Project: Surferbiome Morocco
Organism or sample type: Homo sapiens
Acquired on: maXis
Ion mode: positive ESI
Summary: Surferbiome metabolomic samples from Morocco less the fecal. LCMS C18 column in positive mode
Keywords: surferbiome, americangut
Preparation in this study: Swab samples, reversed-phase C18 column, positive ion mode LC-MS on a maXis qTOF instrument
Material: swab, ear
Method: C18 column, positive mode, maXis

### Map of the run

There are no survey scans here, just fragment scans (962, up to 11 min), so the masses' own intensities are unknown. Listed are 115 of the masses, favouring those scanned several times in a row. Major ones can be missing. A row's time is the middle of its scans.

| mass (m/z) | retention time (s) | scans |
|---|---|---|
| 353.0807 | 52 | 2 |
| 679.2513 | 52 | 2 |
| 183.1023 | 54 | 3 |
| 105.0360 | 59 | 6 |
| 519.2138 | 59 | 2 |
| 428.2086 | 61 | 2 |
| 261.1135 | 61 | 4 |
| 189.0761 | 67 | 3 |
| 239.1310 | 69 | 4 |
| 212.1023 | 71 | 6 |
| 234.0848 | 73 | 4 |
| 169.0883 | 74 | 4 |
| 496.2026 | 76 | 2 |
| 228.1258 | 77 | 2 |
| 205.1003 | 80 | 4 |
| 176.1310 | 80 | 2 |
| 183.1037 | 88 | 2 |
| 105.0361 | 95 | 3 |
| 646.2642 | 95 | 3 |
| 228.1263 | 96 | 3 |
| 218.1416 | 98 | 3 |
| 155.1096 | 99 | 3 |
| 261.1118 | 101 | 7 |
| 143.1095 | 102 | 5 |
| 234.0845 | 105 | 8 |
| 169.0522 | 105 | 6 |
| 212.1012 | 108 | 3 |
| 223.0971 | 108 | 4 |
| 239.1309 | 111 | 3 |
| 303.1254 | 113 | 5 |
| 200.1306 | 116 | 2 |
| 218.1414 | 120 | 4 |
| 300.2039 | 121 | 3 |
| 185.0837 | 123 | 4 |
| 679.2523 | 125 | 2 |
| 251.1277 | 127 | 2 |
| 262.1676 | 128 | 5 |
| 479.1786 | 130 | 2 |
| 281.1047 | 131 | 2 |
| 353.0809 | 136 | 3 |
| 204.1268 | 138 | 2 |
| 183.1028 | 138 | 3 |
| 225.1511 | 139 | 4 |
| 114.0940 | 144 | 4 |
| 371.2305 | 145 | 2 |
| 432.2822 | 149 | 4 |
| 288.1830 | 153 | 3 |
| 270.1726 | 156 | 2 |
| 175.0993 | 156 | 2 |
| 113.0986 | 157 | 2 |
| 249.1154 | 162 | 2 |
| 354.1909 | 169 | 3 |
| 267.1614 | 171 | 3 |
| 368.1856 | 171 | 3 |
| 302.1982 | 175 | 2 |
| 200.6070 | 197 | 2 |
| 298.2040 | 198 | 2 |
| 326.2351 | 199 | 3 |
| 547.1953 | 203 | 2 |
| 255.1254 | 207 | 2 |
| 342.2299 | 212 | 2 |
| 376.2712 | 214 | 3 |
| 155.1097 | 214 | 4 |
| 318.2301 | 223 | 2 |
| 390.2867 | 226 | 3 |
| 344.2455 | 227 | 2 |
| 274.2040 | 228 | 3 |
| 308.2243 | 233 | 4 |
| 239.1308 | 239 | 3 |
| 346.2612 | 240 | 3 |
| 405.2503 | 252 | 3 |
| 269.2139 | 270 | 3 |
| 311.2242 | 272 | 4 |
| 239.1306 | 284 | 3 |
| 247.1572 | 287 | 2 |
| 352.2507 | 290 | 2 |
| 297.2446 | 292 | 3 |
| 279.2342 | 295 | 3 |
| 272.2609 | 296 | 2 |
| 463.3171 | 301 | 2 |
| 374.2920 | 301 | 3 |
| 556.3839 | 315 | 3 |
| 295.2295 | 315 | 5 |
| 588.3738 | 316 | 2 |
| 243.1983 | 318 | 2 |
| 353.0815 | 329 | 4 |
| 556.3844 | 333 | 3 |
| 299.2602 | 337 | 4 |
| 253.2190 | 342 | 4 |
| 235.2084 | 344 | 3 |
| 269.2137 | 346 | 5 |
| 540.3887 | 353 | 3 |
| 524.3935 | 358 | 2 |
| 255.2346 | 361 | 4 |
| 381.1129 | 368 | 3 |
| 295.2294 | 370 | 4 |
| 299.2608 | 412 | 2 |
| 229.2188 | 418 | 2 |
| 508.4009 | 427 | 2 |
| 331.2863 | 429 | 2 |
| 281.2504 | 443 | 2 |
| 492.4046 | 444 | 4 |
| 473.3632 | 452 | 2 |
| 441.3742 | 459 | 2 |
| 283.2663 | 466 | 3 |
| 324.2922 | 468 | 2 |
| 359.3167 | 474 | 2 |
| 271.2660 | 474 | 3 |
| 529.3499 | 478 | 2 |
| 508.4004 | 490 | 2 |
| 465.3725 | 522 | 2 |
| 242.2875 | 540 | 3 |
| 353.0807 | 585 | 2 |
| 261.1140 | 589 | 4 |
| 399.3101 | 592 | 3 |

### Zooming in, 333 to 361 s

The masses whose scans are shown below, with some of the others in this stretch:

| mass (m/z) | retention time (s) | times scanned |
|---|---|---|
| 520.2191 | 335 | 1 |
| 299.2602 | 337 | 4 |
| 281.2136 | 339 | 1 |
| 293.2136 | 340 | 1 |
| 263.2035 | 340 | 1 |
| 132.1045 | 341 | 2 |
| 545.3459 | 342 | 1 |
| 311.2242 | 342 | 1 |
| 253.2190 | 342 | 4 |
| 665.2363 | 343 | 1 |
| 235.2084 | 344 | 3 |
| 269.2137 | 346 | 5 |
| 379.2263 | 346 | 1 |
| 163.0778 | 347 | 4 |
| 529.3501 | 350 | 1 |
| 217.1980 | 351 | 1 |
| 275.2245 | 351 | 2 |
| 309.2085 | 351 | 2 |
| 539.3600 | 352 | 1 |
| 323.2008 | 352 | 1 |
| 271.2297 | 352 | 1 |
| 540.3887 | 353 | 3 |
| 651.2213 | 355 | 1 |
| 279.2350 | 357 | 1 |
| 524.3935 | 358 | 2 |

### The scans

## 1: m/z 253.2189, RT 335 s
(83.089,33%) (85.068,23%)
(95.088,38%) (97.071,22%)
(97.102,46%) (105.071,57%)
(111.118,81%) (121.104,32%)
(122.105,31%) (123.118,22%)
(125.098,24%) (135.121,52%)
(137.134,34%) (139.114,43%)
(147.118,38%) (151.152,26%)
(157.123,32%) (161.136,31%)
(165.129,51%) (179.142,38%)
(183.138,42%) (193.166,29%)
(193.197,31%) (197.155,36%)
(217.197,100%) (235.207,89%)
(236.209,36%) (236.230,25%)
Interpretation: Ion formula C16H29O2+; adduct and structure open.
Peaks:
  235.207 = C16H27O+ (loss of H2O)
  217.197 = C16H25+ (loss of 2 H2O)
  197.155 = C12H21O2+ (loss of C4H8)
  193.197 = C14H25+ (loss of C2H4O2)
  183.138 = C11H19O2+ (loss of C5H10)
  165.129 = C11H17O+ (loss of C5H12O)
  157.123 = C9H17O2+ (loss of C7H12)
  139.114 = C9H15O+ (loss of C7H14O)
  137.134 = C10H17+ (loss of C6H12O2)
  125.098 = C8H13O+ (loss of C8H16O)
  123.118 = C9H15+ (loss of C7H14O2)
  111.118 = C8H15+ (loss of C8H14O2)
  105.071 = C8H9+
  97.102 = C7H13+ (loss of C9H16O2)
  95.088 = C7H11+ (loss of C9H18O2)

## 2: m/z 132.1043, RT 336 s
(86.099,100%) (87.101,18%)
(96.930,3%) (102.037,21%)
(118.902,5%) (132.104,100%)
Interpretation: Ion C6H14NO2+, likely [M+H]+ of C6H13NO2; structure open. A better scan would help confirm this.
Possible structures for C6H13NO2 [M+H]+ (probability):
  2-(propylamino)propanoic acid, CCCNC(C)C(=O)O: 8%
  Leucine, CC(C)CC(N)C(=O)O: 7%
  other: 85%
Peaks:
  132.104 = precursor
  86.099 = C5H12N+ (loss of CH2O2)

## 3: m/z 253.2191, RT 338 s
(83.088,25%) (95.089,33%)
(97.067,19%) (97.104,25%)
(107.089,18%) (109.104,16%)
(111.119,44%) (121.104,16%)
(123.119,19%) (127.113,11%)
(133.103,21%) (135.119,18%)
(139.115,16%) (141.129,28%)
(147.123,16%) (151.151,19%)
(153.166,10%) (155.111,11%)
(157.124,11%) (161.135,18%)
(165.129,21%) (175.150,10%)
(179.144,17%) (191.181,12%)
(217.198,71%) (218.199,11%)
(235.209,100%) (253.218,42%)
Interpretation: Ion formula C16H29O2+; adduct and structure open.
Peaks:
  253.218 = precursor
  235.209 = C16H27O+ (loss of H2O)
  217.198 = C16H25+ (loss of 2 H2O)
  191.181 = C14H23+ (loss of C2H6O2)
  179.144 = C12H19O+ (loss of C4H10O)
  175.150 = C13H19+
  165.129 = C11H17O+ (loss of C5H12O)
  157.124 = C9H17O2+ (loss of C7H12)
  153.166 = C11H21+ (loss of C5H8O2)
  151.151 = C11H19+ (loss of C5H10O2)
  141.129 = C9H17O+ (loss of C7H12O)
  135.119 = C10H15+ (loss of C6H14O2)
  133.103 = C10H13+
  127.113 = C8H15O+ (loss of C8H14O)
  123.119 = C9H15+ (loss of C7H14O2)
  121.104 = C9H13+ (loss of C7H16O2)
  111.119 = C8H15+ (loss of C8H14O2)
  97.104 = C7H13+ (loss of C9H16O2)
  97.067 = C6H9O+ (loss of C10H20O)
  83.088 = C6H11+ (loss of C10H18O2)

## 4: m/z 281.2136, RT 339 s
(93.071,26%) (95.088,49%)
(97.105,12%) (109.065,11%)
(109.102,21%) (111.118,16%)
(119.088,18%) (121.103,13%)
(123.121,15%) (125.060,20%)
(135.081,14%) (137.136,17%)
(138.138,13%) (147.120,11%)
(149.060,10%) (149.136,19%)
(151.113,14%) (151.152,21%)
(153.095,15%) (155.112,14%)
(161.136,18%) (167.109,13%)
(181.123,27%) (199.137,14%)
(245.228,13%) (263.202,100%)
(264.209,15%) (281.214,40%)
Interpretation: Ion formula C17H29O3+; adduct and structure open.
Peaks:
  281.214 = precursor
  263.202 = C17H27O2+ (loss of H2O)
  199.137 = C11H19O3+ (loss of C6H10)
  181.123 = C11H17O2+ (loss of C6H12O)
  167.109 = C10H15O2+ (loss of C7H14O)
  151.113 = C10H15O+ (loss of C7H14O2)
  149.060 = C9H9O2+
  147.120 = C11H15+ (loss of C6H14O3)
  135.081 = C9H11O+ (loss of C8H18O2)
  125.060 = C7H9O2+ (loss of C10H20O)
  121.103 = C9H13+ (loss of C8H16O3)
  111.118 = C8H15+ (loss of C9H14O3)
  109.102 = C8H13+ (loss of C9H16O3)
  109.065 = C7H9O+ (loss of C10H20O2)
  93.071 = C7H9+ (loss of C10H20O3)

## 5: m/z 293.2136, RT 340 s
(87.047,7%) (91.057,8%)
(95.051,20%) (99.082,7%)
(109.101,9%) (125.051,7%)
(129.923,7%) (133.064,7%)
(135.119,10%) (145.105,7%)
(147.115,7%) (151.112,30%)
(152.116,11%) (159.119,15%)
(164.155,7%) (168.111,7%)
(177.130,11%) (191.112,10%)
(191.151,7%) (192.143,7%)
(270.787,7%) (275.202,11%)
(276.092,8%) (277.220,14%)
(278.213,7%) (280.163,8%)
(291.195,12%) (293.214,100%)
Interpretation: Ion formula probably C18H29O3+.

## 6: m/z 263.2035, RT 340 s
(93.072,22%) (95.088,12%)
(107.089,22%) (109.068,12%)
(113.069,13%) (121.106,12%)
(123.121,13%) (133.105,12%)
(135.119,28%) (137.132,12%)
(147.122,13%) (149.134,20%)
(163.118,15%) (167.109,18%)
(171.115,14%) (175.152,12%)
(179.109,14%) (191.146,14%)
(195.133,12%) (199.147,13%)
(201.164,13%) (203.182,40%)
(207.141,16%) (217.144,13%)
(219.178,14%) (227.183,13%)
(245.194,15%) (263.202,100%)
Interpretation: Ion formula C17H27O2+; adduct and structure open.

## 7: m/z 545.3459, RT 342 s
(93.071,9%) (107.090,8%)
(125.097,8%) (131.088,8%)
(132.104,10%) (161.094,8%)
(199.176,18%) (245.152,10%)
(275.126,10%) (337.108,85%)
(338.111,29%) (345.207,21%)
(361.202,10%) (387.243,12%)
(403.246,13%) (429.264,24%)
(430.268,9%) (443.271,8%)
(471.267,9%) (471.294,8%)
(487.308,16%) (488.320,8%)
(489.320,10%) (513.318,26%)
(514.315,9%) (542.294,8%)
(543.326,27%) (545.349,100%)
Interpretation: Precursor loses CH4O to 513.318. Low-mass fragments fit 93.071 C7H9+.

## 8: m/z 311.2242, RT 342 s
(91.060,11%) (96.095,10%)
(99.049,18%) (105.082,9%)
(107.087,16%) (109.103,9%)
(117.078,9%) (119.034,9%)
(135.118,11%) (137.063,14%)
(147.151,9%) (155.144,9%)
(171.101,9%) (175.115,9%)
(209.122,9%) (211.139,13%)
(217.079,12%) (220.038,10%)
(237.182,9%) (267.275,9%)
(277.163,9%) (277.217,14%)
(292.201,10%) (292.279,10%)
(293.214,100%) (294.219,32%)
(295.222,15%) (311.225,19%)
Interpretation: Ion formula probably C18H31O4+.

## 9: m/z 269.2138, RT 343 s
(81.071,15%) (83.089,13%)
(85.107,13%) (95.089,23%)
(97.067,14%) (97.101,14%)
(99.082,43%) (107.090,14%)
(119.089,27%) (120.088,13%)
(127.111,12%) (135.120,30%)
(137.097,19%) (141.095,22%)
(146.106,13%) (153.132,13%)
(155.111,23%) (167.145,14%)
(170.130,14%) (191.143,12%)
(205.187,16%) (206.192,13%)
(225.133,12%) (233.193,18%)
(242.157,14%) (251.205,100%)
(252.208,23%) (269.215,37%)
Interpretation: Ion formula probably C16H29O3+.

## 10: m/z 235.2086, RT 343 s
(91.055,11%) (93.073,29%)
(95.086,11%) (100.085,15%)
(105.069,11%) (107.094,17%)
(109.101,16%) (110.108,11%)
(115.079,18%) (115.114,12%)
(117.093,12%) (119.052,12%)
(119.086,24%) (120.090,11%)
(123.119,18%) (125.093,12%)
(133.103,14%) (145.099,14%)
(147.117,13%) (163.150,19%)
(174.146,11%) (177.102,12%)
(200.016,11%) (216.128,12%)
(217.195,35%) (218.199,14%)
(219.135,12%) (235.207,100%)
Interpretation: Ion formula probably C16H27O+.

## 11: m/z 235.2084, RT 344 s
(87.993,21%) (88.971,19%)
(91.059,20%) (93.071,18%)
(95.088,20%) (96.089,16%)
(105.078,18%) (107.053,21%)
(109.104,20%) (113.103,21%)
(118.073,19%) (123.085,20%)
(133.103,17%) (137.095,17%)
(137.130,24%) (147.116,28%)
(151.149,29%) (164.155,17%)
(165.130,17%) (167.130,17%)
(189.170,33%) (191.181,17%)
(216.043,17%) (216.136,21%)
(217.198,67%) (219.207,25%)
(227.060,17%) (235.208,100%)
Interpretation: Ion formula probably C16H27O+. Much of the strong signal is not assigned to this ion.

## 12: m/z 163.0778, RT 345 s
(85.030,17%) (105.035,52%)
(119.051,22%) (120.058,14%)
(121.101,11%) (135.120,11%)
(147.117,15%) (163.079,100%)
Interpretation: Precursor loses C6H6 to 85.030. Low-mass fragments fit 85.030 C4H5O2+. Formula candidates: C10H11O2+ 0.48.

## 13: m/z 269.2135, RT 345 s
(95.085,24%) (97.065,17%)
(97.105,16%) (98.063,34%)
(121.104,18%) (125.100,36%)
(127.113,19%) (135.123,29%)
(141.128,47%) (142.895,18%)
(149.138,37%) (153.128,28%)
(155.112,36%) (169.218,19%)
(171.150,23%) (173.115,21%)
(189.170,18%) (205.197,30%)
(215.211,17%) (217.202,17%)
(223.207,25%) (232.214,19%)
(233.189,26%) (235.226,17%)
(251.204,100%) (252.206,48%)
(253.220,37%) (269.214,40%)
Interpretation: Ion formula C16H29O3+; adduct and structure open. Much of the strong signal is not assigned to this ion.

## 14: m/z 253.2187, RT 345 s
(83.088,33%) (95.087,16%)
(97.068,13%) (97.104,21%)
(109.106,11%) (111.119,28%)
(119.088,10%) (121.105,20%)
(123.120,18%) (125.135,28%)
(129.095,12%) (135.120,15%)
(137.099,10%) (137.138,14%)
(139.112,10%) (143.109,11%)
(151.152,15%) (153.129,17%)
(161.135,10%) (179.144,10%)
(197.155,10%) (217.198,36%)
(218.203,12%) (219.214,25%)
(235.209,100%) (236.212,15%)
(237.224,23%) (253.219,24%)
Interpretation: Ion formula C16H29O2+; adduct and structure open.
Peaks:
  253.219 = precursor
  235.209 = C16H27O+ (loss of H2O)
  217.198 = C16H25+ (loss of 2 H2O)
  197.155 = C12H21O2+ (loss of C4H8)
  179.144 = C12H19O+ (loss of C4H10O)
  153.129 = C10H17O+ (loss of C6H12O)
  143.109 = C8H15O2+ (loss of C8H14)
  139.112 = C9H15O+ (loss of C7H14O)
  125.135 = C9H17+ (loss of C7H12O2)
  119.088 = C9H11+
  111.119 = C8H15+ (loss of C8H14O2)
  95.087 = C7H11+ (loss of C9H18O2)
  83.088 = C6H11+ (loss of C10H18O2)

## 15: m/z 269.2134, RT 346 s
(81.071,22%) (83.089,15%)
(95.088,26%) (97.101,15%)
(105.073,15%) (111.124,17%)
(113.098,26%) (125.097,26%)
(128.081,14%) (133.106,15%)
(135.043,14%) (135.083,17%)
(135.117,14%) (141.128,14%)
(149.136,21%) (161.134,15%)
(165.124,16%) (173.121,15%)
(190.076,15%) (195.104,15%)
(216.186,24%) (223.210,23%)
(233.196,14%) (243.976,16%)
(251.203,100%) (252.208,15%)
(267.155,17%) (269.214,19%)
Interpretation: Ion formula C16H29O3+; adduct and structure open.

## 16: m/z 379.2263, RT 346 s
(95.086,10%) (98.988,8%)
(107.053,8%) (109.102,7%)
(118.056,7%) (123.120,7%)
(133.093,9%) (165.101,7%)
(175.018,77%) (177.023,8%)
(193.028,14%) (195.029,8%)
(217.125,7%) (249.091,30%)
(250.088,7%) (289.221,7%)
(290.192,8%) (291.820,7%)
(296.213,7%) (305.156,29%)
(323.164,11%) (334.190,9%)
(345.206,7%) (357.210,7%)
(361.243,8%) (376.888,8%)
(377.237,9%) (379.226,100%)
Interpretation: Precursor loses C4H8 to 323.164.

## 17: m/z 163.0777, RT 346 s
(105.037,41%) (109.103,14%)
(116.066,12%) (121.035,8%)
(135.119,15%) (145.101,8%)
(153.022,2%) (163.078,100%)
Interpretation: Ion formula C10H11O2+; adduct and structure open. A better scan would help confirm this.

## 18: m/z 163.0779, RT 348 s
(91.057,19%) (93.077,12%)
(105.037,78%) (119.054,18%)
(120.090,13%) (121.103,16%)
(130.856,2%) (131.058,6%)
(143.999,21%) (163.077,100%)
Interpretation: Ion formula C10H11O2+; adduct and structure open. A better scan would help confirm this. Much of the strong signal is not assigned to this ion.

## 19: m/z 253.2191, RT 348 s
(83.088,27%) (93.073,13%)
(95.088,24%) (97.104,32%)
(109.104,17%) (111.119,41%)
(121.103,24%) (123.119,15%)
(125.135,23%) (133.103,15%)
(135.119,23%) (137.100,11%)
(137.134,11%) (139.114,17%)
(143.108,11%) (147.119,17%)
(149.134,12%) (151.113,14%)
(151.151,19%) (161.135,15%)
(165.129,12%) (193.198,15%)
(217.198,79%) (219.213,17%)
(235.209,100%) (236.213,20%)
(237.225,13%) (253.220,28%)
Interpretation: Ion formula C16H29O2+; adduct and structure open.
Peaks:
  253.220 = precursor
  235.209 = C16H27O+ (loss of H2O)
  217.198 = C16H25+ (loss of 2 H2O)
  193.198 = C14H25+ (loss of C2H4O2)
  165.129 = C11H17O+ (loss of C5H12O)
  151.151 = C11H19+ (loss of C5H10O2)
  151.113 = C10H15O+ (loss of C6H14O)
  149.134 = C11H17+ (loss of C5H12O2)
  143.108 = C8H15O2+ (loss of C8H14)
  139.114 = C9H15O+ (loss of C7H14O)
  137.134 = C10H17+ (loss of C6H12O2)
  135.119 = C10H15+ (loss of C6H14O2)
  133.103 = C10H13+
  125.135 = C9H17+ (loss of C7H12O2)
  123.119 = C9H15+ (loss of C7H14O2)
  121.103 = C9H13+ (loss of C7H16O2)
  111.119 = C8H15+ (loss of C8H14O2)
  109.104 = C8H13+ (loss of C8H16O2)
  97.104 = C7H13+ (loss of C9H16O2)
  95.088 = C7H11+ (loss of C9H18O2)
  83.088 = C6H11+ (loss of C10H18O2)

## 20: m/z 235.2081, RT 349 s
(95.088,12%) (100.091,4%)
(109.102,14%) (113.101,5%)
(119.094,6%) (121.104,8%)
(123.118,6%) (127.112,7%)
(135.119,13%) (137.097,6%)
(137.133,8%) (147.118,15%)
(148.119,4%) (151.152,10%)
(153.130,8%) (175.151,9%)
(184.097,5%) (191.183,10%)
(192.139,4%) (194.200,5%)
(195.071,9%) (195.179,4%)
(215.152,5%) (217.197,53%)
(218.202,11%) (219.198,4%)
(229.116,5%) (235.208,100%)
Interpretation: Ion formula probably C16H27O+.
Peaks:
  235.208 = precursor
  217.197 = C16H25+ (loss of H2O)
  191.183 = C14H23+ (loss of C2H4O)
  175.151 = C13H19+ (loss of C3H8O)
  153.130 = C10H17O+ (loss of C6H10)
  147.118 = C11H15+ (loss of C5H12O)
  137.133 = C10H17+ (loss of C6H10O)
  137.097 = C9H13O+ (loss of C7H14)
  135.119 = C10H15+ (loss of C6H12O)
  127.112 = C8H15O+ (loss of C8H12)
  123.118 = C9H15+ (loss of C7H12O)
  109.102 = C8H13+ (loss of C8H14O)

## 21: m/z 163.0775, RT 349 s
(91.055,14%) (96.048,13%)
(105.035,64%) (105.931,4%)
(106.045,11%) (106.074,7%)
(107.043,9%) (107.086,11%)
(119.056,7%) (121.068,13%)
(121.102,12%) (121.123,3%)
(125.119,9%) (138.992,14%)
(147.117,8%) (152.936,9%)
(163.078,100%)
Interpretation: Ion formula C10H11O2+; adduct and structure open. A better scan would help confirm this.

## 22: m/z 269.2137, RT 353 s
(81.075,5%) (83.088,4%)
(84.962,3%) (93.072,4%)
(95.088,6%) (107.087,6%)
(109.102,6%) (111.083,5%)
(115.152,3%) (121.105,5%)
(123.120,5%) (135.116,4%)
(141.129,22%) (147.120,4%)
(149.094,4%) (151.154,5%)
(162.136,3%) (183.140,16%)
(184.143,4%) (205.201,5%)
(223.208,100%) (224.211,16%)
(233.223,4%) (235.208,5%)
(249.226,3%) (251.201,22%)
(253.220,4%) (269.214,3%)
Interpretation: Ion formula probably C16H29O3+.
Peaks:
  269.214 = precursor
  251.201 = C16H27O2+ (loss of H2O)
  223.208 = C15H27O+ (loss of CH2O2)
  183.140 = C11H19O2+ (loss of C5H10O)
  147.120 = C11H15+
  141.129 = C9H17O+ (loss of C7H12O2)
  111.083 = C7H11O+ (loss of C9H18O2)
  109.102 = C8H13+ (loss of C8H16O3)
  107.087 = C8H11+ (loss of C8H18O3)
  95.088 = C7H11+ (loss of C9H18O3)
  93.072 = C7H9+ (loss of C9H20O3)

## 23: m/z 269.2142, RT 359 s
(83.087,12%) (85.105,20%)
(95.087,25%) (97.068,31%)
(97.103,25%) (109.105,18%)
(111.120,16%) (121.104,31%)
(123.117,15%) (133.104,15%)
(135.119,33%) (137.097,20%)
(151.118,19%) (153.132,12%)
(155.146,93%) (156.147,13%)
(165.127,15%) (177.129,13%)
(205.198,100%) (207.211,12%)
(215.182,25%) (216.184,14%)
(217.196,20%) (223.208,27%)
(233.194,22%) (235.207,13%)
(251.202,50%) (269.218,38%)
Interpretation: Ion formula C16H29O3+; adduct and structure open.
Peaks:
  251.202 = C16H27O2+ (loss of H2O)
  233.194 = C16H25O+ (loss of 2 H2O)
  223.208 = C15H27O+ (loss of CH2O2)
  215.182 = C16H23+ (loss of 3 H2O)
  207.211 = C15H27+ (loss of CH2O3)
  205.198 = C15H25+ (loss of CH2O2 + H2O)
  155.146 = C10H19O+ (loss of C6H10O2)
  137.097 = C9H13O+ (loss of C7H16O2)
  135.119 = C10H15+ (loss of C6H14O3)
  123.117 = C9H15+ (loss of C7H14O3)
  97.103 = C7H13+ (loss of C9H16O3)
  95.087 = C7H11+ (loss of C9H18O3)
  83.087 = C6H11+ (loss of C10H18O3)

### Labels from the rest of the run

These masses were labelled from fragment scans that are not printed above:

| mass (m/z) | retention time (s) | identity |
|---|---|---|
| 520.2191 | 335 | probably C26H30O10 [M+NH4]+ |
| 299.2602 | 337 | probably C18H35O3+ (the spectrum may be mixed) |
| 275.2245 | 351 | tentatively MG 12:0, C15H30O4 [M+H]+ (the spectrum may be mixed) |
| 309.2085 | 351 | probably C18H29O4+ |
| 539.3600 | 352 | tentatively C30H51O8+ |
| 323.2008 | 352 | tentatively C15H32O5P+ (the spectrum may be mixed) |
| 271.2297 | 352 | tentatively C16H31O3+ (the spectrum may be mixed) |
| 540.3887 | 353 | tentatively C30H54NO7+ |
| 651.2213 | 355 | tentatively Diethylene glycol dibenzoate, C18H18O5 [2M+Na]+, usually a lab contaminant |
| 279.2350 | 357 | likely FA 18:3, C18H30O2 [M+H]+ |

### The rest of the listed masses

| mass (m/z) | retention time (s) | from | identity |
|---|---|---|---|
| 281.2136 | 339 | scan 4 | C17H29O3+ |
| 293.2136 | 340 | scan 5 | tentatively C18H29O3+ |
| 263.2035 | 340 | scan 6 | probably C17H27O2+ |
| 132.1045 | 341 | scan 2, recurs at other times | probably C6H13NO2 [M+H]+ (perhaps background, or a peak's tail) |
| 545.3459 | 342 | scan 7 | unassigned |
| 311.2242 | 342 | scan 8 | tentatively C18H31O4+ |
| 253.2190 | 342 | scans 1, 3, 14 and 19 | C16H29O2+ |
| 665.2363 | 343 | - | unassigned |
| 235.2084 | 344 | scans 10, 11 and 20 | tentatively C16H27O+ |
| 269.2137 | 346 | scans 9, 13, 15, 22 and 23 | tentatively C16H29O3+ |
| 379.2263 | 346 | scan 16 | unassigned |
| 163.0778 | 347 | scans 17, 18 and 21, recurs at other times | probably C10H11O2+ (perhaps background, or a peak's tail) |
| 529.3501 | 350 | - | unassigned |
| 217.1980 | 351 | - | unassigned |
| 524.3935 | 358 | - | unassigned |